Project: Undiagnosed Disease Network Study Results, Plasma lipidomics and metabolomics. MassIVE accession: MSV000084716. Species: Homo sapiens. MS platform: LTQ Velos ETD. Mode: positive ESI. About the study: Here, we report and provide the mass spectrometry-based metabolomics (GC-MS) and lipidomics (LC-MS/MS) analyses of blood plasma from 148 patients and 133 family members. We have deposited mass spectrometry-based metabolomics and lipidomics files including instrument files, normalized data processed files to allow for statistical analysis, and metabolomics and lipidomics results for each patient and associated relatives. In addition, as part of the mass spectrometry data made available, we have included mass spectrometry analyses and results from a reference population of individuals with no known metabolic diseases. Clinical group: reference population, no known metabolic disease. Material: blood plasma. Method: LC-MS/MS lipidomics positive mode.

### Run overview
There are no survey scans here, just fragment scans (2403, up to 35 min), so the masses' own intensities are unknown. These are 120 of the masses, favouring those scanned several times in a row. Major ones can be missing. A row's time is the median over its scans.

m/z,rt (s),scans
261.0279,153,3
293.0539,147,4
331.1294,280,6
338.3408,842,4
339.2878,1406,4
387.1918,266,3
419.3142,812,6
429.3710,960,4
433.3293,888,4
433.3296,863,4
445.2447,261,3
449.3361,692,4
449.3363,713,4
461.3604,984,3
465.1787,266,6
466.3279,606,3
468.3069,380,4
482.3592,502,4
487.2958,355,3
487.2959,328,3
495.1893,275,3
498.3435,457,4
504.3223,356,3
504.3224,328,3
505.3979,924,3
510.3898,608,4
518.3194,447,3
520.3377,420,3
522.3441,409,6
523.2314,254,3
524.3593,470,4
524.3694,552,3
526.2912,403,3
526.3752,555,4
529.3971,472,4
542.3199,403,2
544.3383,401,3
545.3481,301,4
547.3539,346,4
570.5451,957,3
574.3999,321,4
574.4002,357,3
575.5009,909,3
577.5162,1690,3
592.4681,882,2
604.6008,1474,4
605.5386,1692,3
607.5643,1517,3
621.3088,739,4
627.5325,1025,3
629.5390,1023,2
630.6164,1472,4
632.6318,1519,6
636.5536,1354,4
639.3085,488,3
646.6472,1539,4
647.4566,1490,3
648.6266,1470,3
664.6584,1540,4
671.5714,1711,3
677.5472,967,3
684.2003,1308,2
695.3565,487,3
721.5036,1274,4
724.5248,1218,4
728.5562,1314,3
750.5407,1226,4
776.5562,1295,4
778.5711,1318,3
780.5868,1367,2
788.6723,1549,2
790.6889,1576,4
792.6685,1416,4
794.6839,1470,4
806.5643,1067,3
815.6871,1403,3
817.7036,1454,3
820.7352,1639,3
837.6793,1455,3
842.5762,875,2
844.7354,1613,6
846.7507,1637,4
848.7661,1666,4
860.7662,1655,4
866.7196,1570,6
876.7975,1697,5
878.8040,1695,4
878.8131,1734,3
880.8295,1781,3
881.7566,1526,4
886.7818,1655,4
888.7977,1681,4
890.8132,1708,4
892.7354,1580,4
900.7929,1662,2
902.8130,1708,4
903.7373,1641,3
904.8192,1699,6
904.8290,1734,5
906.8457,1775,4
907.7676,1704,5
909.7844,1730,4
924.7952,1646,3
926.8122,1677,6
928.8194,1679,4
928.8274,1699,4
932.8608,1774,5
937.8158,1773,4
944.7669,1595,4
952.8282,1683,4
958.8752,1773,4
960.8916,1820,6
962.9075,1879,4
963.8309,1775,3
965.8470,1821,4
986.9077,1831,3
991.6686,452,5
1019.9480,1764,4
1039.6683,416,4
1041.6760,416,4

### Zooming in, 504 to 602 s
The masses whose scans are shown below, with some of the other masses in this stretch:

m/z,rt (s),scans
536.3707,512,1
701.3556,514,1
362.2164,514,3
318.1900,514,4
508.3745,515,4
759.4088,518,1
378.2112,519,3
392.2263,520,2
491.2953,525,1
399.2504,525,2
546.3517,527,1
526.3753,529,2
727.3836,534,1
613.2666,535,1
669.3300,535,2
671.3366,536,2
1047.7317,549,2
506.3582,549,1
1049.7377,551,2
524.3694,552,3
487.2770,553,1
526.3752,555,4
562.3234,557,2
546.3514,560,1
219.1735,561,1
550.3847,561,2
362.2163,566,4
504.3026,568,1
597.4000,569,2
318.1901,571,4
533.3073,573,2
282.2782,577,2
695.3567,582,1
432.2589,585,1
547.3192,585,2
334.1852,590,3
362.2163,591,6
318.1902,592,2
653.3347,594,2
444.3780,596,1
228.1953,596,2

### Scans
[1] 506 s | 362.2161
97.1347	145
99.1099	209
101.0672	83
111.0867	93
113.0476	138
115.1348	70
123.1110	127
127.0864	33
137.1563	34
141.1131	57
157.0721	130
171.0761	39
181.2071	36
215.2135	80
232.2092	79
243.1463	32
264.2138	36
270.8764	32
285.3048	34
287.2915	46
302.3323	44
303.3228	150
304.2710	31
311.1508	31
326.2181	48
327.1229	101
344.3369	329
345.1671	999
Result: The ion is C17H32NO7+. This scan alone may not settle the call.

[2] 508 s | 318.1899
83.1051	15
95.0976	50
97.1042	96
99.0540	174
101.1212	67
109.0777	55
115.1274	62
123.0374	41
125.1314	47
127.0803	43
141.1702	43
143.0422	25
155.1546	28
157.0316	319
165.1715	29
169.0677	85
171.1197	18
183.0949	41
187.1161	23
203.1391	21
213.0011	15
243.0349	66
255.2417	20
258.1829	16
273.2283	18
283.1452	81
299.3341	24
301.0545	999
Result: The ion is C15H28NO6+. This scan alone may not settle the call. Much of the strong signal is not assigned to this ion.

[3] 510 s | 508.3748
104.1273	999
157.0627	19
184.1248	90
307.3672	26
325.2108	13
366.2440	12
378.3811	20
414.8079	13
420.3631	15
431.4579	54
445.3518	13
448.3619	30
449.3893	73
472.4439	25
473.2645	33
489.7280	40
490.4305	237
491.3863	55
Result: Tentative composition C26H55NO6P+. This scan alone may not settle the call.

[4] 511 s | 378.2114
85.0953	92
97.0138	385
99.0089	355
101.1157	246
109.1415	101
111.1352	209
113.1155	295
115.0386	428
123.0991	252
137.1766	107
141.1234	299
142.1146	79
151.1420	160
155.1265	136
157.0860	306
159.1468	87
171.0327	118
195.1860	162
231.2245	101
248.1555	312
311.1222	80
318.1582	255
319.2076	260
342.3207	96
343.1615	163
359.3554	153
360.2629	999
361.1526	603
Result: Tentative composition C17H32NO8+. This scan alone may not settle the call.

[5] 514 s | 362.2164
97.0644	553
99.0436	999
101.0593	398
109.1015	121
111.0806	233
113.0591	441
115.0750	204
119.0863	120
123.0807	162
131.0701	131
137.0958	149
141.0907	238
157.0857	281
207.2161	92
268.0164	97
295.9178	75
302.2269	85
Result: C17H32NO7+; most likely C17H28O7 as [M+NH4]+. No structure assigned. (p = 0.79).
Peak formulas, by exact mass:
  97.0644 = C6H9O+
  99.0436 = C5H7O2+
  101.0593 = C5H9O2+
  109.1015 = C8H13+
  111.0806 = C7H11O+
  113.0591 = C6H9O2+
  115.0750 = C6H11O2+
  123.0807 = C8H11O+
  131.0701 = C6H11O3+
  137.0958 = C9H13O+
  141.0907 = C8H13O2+
  157.0857 = C8H13O3+

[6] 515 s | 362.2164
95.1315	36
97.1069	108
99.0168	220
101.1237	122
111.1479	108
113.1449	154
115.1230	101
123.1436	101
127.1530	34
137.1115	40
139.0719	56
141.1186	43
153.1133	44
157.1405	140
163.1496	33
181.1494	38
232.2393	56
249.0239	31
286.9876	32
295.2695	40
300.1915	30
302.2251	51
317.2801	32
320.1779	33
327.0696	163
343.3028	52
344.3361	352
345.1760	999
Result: The ion is C17H32NO7+. This scan alone may not settle the call.

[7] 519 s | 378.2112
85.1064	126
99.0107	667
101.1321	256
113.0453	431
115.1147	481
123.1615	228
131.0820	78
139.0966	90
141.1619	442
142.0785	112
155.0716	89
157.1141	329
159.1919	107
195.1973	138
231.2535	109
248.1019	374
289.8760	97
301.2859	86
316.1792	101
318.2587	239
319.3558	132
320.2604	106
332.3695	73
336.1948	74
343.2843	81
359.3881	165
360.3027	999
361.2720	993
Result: Tentative composition C17H32NO8+. This scan alone may not settle the call.

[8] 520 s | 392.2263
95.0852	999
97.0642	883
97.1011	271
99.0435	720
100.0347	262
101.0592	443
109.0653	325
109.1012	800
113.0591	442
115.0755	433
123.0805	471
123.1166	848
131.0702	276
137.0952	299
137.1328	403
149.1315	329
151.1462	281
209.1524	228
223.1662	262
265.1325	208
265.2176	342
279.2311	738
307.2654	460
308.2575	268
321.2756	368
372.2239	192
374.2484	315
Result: Tentative composition C18H34NO8+. This scan alone may not settle the call. (p = 0.76).
Peak formulas, by exact mass:
  95.0852 = C7H11+
  97.0642 = C6H9O+
  97.1011 = C7H13+
  99.0435 = C5H7O2+
  101.0592 = C5H9O2+
  109.0653 = C7H9O+
  109.1012 = C8H13+
  113.0591 = C6H9O2+
  115.0755 = C6H11O2+
  123.0805 = C8H11O+
  123.1166 = C9H15+
  131.0702 = C6H11O3+
  137.0952 = C9H13O+
  137.1328 = C10H17+
  149.1315 = C11H17+
  209.1524 = C13H21O2+

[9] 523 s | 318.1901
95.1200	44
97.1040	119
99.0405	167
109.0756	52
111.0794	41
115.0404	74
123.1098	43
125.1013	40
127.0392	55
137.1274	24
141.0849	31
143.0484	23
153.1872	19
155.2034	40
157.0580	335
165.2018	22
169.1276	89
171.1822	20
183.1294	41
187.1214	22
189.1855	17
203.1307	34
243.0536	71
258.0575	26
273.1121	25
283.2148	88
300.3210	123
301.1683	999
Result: Tentative composition C15H28NO6+. This scan alone may not settle the call. Much of the strong signal is not assigned to this ion.

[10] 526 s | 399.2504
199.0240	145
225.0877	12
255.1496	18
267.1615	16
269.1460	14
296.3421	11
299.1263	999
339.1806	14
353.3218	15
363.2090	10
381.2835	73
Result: The ion is C18H40O7P+. This scan alone may not settle the call.

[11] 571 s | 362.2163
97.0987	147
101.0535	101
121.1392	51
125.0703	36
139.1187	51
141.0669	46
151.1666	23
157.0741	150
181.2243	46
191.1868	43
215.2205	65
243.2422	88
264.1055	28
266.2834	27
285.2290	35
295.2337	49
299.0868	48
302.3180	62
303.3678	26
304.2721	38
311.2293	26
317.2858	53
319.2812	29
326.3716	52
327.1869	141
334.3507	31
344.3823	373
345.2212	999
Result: The ion is C17H32NO7+. This scan alone may not settle the call.

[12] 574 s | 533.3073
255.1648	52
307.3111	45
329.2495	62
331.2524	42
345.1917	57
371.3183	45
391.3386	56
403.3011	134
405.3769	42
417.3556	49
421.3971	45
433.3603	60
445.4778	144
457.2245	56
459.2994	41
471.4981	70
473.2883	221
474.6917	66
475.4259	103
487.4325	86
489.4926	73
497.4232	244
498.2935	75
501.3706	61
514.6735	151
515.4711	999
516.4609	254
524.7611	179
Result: Tentative composition C30H45O8+. This scan alone may not settle the call.

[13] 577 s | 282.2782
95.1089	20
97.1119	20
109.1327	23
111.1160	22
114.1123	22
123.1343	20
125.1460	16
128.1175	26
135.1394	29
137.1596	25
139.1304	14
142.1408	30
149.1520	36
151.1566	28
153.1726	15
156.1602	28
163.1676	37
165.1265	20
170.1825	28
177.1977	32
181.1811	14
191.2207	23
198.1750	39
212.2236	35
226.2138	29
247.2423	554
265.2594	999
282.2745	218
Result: Tentative composition C18H36NO+. Much of the strong signal is not assigned to this ion.

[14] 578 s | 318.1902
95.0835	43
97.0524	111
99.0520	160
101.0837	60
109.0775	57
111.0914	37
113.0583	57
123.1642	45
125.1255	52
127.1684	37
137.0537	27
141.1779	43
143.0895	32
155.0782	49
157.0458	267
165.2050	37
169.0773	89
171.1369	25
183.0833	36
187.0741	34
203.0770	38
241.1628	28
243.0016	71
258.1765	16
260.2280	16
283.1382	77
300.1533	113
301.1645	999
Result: Tentative composition C15H28NO6+. This scan alone may not settle the call. (p = 0.78).
Peak formulas, by exact mass:
  301.1645 = C15H25O6+ (NH3 lost)

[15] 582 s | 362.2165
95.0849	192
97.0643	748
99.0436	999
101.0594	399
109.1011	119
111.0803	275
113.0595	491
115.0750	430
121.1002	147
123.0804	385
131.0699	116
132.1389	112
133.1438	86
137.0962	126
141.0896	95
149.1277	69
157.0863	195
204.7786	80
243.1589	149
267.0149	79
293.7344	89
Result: C17H32NO7+; most likely C17H28O7 as [M+NH4]+. No structure assigned. (p = 0.80).
Peak formulas, by exact mass:
  95.0849 = C7H11+
  97.0643 = C6H9O+
  99.0436 = C5H7O2+
  101.0594 = C5H9O2+
  109.1011 = C8H13+
  111.0803 = C7H11O+
  113.0595 = C6H9O2+
  115.0750 = C6H11O2+
  121.1002 = C9H13+
  123.0804 = C8H11O+
  131.0699 = C6H11O3+
  137.0962 = C9H13O+
  141.0896 = C8H13O2+
  157.0863 = C8H13O3+
  243.1589 = C13H23O4+

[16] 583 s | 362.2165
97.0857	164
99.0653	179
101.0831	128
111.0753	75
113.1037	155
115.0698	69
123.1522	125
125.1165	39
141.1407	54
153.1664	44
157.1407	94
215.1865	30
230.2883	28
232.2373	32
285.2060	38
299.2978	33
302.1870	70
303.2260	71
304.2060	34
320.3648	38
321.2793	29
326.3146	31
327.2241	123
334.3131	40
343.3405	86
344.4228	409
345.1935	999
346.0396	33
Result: The ion is C17H32NO7+. This scan alone may not settle the call.

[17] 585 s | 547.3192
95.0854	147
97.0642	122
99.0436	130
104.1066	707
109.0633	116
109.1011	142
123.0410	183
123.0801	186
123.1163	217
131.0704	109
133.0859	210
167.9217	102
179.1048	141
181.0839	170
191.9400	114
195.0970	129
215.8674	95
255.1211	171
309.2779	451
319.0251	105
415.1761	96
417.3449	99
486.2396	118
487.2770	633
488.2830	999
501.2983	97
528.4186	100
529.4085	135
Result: Low-mass fragments fit 133.0859 C6H13O3+, 131.0704 C6H11O3+, 123.1163 C9H15+, 123.0801 C8H11O+, 109.1011 C8H13+, 104.1066 C5H14NO+, 99.0436 C5H7O2+, 95.0854 C7H11+. Often a marker: 133.0859 (polyethylene glycol unit), 104.1066 (choline); isomers are possible.

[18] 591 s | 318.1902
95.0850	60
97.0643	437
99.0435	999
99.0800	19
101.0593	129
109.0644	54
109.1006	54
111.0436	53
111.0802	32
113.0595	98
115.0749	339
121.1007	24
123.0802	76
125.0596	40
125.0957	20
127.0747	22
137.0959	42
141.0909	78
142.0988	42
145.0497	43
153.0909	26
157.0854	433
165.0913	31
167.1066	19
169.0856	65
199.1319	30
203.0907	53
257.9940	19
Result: C15H28NO6+; most likely C15H24O6 as [M+NH4]+. No structure assigned. (p = 0.87).
Peak formulas, by exact mass:
  95.0850 = C7H11+
  97.0643 = C6H9O+
  99.0435 = C5H7O2+
  101.0593 = C5H9O2+
  109.0644 = C7H9O+
  109.1006 = C8H13+
  111.0436 = C6H7O2+
  113.0595 = C6H9O2+
  115.0749 = C6H11O2+
  123.0802 = C8H11O+
  125.0596 = C7H9O2+
  137.0959 = C9H13O+
  141.0909 = C8H13O2+
  145.0497 = C6H9O4+
  157.0854 = C8H13O3+
  169.0856 = C9H13O3+
  203.0907 = C9H15O5+
Chance of each structure for C15H24O6 [M+NH4]+:
  CC=COC1C(C2COC(C)(C)O2)OC2OC(C)(C)OC21 (0.11)
  not listed (0.89)

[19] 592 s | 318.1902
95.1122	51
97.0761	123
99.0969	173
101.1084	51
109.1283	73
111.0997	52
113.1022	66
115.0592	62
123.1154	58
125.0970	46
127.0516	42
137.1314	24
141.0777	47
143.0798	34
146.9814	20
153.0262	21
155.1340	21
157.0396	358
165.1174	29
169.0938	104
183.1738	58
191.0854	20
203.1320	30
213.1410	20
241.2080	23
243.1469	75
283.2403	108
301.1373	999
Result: The ion is C15H28NO6+. This scan alone may not settle the call. Much of the strong signal is not assigned to this ion.

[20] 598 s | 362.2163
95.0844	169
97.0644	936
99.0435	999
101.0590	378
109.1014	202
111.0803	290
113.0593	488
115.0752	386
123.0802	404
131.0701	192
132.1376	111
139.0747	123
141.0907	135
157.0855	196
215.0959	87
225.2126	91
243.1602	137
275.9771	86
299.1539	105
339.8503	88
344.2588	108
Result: C17H32NO7+; most likely C17H28O7 as [M+NH4]+. No structure assigned. (p = 0.80).
Peak formulas, by exact mass:
  95.0844 = C7H11+
  97.0644 = C6H9O+
  99.0435 = C5H7O2+
  101.0590 = C5H9O2+
  109.1014 = C8H13+
  111.0803 = C7H11O+
  113.0593 = C6H9O2+
  115.0752 = C6H11O2+
  123.0802 = C8H11O+
  131.0701 = C6H11O3+
  139.0747 = C8H11O2+
  141.0907 = C8H13O2+
  157.0855 = C8H13O3+
  243.1602 = C16H21NO+•

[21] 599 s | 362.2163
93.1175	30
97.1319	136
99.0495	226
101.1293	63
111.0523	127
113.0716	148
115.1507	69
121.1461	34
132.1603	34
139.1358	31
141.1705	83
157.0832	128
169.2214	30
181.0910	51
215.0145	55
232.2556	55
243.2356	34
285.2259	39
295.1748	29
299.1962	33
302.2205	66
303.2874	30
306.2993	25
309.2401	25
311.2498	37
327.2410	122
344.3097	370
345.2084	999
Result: The ion is C17H32NO7+. This scan alone may not settle the call.

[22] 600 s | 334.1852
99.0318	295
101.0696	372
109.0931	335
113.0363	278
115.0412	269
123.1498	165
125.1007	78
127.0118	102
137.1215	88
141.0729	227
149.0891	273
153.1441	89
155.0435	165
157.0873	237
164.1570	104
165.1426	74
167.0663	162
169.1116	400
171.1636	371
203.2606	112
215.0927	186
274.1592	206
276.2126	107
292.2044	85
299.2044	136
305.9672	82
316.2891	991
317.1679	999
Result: Tentative composition C15H28NO7+. This scan alone may not settle the call.

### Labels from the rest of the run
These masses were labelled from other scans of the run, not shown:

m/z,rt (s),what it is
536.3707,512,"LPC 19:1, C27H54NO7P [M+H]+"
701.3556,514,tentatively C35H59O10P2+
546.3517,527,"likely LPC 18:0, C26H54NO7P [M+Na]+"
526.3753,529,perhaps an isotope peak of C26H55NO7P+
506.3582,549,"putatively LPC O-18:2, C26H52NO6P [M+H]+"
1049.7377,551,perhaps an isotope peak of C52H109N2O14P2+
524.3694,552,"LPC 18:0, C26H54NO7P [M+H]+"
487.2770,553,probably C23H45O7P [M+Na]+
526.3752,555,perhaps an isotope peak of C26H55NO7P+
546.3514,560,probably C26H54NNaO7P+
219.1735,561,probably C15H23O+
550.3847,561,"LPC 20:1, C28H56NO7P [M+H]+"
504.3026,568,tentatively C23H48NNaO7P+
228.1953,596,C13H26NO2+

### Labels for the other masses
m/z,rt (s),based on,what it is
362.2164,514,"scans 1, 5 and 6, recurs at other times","probably C17H28O7 [M+NH4]+ (perhaps background, or a peak's tail)"
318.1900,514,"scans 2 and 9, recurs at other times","probably C15H28NO6+ (the spectrum may be mixed) (perhaps background, or a peak's tail)"
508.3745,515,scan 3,tentatively C26H55NO6P+
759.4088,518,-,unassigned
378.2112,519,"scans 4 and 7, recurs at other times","tentatively C17H32NO8+ (perhaps background, or a peak's tail)"
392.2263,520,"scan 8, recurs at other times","tentatively C18H34NO8+ (perhaps background, or a peak's tail)"
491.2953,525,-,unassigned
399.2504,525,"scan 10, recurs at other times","probably C18H40O7P+ (perhaps background, or a peak's tail)"
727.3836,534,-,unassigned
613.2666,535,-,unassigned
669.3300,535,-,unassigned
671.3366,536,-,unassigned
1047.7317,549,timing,probably [2M+H]+ of the molecule that gives 524.3694 (LPC 18:0)
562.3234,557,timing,probably [M+K]+ of the molecule that gives 524.3694 (LPC 18:0)
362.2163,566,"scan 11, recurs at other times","probably C17H32NO7+ (perhaps background, or a peak's tail)"
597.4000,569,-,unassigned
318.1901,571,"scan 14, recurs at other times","tentatively C15H28NO6+ (perhaps background, or a peak's tail)"
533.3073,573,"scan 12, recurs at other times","tentatively C30H45O8+ (perhaps background, or a peak's tail)"
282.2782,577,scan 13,tentatively C18H36NO+ (the spectrum may be mixed)
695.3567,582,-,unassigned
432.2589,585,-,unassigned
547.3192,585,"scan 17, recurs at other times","unassigned (perhaps background, or a peak's tail)"
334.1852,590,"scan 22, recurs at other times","tentatively C15H28NO7+ (perhaps background, or a peak's tail)"
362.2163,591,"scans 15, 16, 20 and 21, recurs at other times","probably C17H28O7 [M+NH4]+ (perhaps background, or a peak's tail)"
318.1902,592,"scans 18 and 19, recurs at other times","probably C15H24O6 [M+NH4]+ (perhaps background, or a peak's tail)"
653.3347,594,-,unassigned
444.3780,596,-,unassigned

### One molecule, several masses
- At 552 s, 3 masses probably come from one molecule, LPC 18:0 (C26H54NO7P): 524.3694 [M+H]+, 562.3234 [M+K]+ and 1047.7317 [2M+H]+.